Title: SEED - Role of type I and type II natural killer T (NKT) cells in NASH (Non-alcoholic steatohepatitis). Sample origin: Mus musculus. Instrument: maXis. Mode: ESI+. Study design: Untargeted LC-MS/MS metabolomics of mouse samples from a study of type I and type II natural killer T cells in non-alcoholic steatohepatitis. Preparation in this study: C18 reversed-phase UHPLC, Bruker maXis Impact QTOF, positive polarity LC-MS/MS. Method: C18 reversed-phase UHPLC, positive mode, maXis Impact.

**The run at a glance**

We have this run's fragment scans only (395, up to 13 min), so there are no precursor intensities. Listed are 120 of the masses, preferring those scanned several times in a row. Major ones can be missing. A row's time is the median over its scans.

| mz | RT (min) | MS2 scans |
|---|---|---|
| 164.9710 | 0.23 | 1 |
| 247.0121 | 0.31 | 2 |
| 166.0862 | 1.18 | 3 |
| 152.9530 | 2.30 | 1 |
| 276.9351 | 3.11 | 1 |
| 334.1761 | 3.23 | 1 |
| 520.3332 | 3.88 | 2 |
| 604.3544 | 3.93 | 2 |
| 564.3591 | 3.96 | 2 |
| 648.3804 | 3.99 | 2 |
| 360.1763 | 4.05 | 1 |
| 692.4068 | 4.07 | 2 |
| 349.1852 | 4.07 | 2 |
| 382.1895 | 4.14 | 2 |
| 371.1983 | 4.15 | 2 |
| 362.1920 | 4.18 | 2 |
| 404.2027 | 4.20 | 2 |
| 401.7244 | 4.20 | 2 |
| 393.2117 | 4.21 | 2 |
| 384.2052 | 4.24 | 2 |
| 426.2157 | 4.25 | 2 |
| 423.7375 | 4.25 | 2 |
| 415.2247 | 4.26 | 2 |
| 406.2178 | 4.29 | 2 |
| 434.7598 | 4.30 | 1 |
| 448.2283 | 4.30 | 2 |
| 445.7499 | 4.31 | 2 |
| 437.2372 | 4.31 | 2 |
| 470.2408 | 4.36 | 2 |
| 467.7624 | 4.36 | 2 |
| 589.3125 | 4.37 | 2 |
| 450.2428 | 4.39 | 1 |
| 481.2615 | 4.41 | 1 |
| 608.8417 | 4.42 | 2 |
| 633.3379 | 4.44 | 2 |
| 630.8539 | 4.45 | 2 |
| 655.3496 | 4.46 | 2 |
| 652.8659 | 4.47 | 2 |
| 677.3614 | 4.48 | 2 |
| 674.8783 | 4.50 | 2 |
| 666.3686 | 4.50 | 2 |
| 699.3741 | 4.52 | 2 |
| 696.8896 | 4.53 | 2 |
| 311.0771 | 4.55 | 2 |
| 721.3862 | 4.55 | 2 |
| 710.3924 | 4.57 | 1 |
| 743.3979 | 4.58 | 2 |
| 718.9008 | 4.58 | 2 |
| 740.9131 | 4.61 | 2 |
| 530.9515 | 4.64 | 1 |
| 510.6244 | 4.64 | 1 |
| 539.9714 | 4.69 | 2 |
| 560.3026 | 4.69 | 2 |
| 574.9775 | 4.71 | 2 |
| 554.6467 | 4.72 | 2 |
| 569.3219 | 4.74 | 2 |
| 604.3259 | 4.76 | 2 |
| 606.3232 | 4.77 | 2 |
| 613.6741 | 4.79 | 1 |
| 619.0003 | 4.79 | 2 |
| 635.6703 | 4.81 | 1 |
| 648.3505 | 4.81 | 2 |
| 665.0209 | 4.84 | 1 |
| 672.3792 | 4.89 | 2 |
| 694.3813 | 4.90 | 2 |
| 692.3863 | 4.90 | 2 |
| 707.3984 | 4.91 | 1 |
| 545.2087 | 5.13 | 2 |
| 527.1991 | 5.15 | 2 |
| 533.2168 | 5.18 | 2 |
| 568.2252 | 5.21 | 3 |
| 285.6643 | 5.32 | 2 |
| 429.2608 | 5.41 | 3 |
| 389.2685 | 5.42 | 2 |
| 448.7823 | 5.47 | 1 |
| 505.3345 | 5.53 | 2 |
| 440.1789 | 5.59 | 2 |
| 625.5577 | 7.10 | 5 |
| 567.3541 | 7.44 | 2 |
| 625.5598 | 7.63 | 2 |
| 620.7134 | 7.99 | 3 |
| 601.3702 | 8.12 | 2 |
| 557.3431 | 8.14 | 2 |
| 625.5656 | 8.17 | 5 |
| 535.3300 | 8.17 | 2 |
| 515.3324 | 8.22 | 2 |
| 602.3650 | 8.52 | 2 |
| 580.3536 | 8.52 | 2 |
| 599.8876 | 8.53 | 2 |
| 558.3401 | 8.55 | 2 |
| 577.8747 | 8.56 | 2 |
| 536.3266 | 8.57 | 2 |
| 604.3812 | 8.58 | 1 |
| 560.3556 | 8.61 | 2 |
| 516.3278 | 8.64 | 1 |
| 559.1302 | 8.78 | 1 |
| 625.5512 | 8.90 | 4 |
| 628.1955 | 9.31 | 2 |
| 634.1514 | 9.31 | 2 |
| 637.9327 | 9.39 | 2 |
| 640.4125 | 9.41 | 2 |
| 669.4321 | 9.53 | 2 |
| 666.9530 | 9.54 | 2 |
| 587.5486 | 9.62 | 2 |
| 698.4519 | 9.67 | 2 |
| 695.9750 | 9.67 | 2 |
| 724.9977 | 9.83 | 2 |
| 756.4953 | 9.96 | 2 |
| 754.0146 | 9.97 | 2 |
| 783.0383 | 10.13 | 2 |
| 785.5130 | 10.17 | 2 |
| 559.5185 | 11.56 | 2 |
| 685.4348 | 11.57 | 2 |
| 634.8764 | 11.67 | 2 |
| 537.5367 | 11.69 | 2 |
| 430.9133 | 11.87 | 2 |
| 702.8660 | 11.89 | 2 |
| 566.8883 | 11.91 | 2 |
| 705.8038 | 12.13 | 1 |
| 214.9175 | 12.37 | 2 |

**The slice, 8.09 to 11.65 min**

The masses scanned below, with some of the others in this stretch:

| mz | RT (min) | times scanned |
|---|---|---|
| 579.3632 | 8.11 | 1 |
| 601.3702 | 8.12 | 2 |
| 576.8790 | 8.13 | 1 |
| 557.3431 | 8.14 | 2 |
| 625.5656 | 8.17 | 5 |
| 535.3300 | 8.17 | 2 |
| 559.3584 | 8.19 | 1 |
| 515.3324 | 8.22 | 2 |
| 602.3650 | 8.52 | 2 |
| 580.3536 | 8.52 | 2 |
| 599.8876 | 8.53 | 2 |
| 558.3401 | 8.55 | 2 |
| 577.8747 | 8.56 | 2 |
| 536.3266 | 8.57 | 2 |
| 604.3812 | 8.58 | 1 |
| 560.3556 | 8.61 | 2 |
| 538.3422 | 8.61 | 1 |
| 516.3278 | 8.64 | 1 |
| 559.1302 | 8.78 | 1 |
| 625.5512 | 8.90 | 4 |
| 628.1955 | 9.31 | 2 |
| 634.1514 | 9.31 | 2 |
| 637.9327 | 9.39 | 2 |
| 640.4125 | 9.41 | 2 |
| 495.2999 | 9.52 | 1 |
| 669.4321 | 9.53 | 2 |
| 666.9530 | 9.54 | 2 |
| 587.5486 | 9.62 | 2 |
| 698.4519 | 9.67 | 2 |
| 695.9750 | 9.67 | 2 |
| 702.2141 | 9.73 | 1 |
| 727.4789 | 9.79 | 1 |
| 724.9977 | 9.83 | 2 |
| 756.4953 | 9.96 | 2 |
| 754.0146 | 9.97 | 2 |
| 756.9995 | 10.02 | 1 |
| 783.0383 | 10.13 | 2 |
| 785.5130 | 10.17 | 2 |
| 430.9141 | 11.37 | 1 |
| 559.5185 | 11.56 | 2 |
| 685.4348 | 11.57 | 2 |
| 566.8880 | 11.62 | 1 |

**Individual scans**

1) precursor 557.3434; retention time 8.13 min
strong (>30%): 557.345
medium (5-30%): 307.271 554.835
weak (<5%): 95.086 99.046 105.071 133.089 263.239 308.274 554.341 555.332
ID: By mass alone: 105.071 C8H9+, 95.086 C7H11+. No confident formula. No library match.

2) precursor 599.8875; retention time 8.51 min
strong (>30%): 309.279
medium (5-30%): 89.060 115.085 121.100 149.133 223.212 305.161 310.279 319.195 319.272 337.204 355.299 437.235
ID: By mass alone: 149.133 C11H17+, 89.060 C4H9O2+. No confident formula. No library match.

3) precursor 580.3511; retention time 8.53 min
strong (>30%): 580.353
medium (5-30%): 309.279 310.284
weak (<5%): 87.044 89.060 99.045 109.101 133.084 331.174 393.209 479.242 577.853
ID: By mass alone: 109.101 C8H13+, 89.060 C4H9O2+, 87.044 C4H7O2+. No confident formula. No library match.

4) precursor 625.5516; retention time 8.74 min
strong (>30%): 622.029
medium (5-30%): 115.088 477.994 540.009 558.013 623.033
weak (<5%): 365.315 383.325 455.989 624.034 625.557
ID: The ion is C37H73N2O5+. Some main peaks are unassigned, so the spectrum may be mixed.

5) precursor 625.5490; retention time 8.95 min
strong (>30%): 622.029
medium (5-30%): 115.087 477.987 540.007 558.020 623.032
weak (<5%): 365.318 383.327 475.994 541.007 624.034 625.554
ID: The ion is C37H73N2O5+. Some main peaks are unassigned, so the spectrum may be mixed.

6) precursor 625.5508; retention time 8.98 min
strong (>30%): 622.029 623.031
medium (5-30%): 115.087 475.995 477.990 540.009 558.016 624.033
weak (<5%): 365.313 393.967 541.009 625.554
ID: The ion is C37H73N2O5+. Some main peaks are unassigned, so the spectrum may be mixed.

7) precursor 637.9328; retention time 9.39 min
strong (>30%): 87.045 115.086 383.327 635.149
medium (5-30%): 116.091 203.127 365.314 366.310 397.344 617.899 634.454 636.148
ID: By mass alone: 115.086 C5H11N2O+, 87.045 C4H7O2+. No confident formula. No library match.

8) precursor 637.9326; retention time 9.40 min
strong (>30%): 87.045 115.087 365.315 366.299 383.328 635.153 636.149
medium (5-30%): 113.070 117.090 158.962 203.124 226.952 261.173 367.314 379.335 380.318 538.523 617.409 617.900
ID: By mass alone: 115.087 C5H11N2O+, 87.045 C4H7O2+. No confident formula. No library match.

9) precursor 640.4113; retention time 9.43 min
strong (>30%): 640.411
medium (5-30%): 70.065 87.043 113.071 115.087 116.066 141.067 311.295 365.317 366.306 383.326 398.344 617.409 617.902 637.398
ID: By mass alone: 115.087 C5H11N2O+, 113.071 C5H9N2O+, 87.043 C4H7O2+, 70.065 C4H8N+. No confident formula. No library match.

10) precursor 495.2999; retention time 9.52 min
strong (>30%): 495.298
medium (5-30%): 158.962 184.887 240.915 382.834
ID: Ion formula probably C33H39N2O2+. A better scan would help confirm this.

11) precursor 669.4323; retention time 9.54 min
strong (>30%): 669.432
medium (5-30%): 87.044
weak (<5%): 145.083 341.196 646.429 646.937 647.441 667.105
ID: Ion formula probably C40H61O8+. A better scan would help confirm this. Estimated probability 0.62.
Peak formulas, by exact mass:
87.044 = C4H7O2+
341.196 = C18H29O6+
669.432 = precursor
Possible structures for C40H60O8 [M+H]+ (probability):
C=C(C)C(=O)OC(COCC(CC)CCCC)COc1ccc2c(OCC(COCC(CC)CCCC)OC(=O)C(=C)C)cccc2c1 (0.06)
C=C(C)C(=O)OC(COCC(CC)CCCC)COc1ccc2cc(OCC(COCC(CC)CCCC)OC(=O)C(=C)C)ccc2c1 (0.04)
C=C(C)C(=O)OC(COCC(CC)CCCC)COc1ccc2ccc(OCC(COCC(CC)CCCC)OC(=O)C(=C)C)cc2c1 (0.04)
something else (0.86)

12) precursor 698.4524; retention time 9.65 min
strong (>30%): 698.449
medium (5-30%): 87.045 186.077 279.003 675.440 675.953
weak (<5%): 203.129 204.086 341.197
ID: Likely siloxane background ion. A better scan would help confirm this. Estimated probability 0.93.

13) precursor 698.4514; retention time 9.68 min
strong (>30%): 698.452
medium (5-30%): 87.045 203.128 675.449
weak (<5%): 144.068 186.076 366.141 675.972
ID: Likely siloxane background ion. A better scan would help confirm this. Estimated probability 0.93.

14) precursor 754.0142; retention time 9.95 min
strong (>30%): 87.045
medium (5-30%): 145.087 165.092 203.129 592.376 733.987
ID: By mass alone: 165.092 C10H13O2+, 87.045 C4H7O2+. No confident formula. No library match.

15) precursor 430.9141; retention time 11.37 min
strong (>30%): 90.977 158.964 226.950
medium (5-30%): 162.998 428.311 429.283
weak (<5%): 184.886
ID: Likely salt cluster ion. Estimated probability 0.84.

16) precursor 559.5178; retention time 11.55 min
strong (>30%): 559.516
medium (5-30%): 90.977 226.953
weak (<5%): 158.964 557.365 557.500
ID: Likely inorganic or metal-containing ion. A better scan would help confirm this. Estimated probability 0.78.

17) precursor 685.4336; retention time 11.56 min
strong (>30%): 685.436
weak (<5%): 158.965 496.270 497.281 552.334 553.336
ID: Tentatively Tris(2,4-di-tert-butylphenyl)phosphate, CC(C)(C)c1ccc(OP(=O)(Oc2ccc(C(C)(C)C)cc2C(C)(C)C)Oc2ccc(C(C)(C)C)cc2C(C)(C)C)c(C(C)(C)C)c1 (C42H63O4P, [M+Na]+). This ion alone may not settle the call. Estimated probability 0.68.
Peak formulas, by exact mass:
496.270 = C28H42NaO4P+•
685.436 = precursor

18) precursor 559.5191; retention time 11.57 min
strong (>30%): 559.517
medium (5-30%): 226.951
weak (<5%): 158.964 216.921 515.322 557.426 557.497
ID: Likely inorganic or metal-containing ion. Estimated probability 0.80.

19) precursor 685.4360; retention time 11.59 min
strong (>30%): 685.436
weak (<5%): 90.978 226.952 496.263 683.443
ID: Ion formula probably C42H63NaO4P+. This ion alone may not settle the call.

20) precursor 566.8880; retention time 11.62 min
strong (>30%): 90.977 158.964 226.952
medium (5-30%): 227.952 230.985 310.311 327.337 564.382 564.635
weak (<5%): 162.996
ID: Likely salt cluster ion. Estimated probability 0.80.

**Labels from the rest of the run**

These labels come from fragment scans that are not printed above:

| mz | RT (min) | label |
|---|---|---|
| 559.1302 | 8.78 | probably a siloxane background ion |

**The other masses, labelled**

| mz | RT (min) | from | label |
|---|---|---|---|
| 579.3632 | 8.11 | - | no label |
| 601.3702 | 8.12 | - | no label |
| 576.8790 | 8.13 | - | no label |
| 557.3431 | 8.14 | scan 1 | no label |
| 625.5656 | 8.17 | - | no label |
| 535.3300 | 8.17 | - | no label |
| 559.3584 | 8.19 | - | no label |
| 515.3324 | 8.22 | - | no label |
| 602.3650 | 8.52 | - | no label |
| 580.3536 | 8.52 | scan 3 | no label |
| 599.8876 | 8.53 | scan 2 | no label |
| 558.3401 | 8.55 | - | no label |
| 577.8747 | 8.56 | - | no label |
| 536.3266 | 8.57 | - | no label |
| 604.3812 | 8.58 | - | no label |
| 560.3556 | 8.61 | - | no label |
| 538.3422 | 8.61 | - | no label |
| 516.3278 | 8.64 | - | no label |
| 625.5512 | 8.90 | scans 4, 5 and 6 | probably C37H73N2O5+ (the spectrum may be mixed) |
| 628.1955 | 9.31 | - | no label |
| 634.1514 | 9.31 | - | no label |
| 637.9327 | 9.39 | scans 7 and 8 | no label |
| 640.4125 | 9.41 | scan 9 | no label |
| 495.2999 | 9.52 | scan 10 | tentatively C33H39N2O2+ |
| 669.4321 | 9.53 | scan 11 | tentatively C40H61O8+ |
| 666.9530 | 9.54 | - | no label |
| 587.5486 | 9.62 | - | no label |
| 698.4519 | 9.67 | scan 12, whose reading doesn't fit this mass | no label |
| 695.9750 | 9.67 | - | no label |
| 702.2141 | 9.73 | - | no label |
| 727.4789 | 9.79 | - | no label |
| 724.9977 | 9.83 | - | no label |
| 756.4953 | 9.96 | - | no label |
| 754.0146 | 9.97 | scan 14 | no label |
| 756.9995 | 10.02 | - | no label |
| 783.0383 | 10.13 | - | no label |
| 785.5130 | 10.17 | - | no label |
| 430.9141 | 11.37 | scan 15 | probably a salt cluster ion |
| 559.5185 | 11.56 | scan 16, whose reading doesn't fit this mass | no label |
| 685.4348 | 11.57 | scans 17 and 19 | tentatively Tris(2,4-di-tert-butylphenyl)phosphate, C42H63O4P [M+Na]+, usually a lab contaminant |
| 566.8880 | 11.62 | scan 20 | probably a salt cluster ion |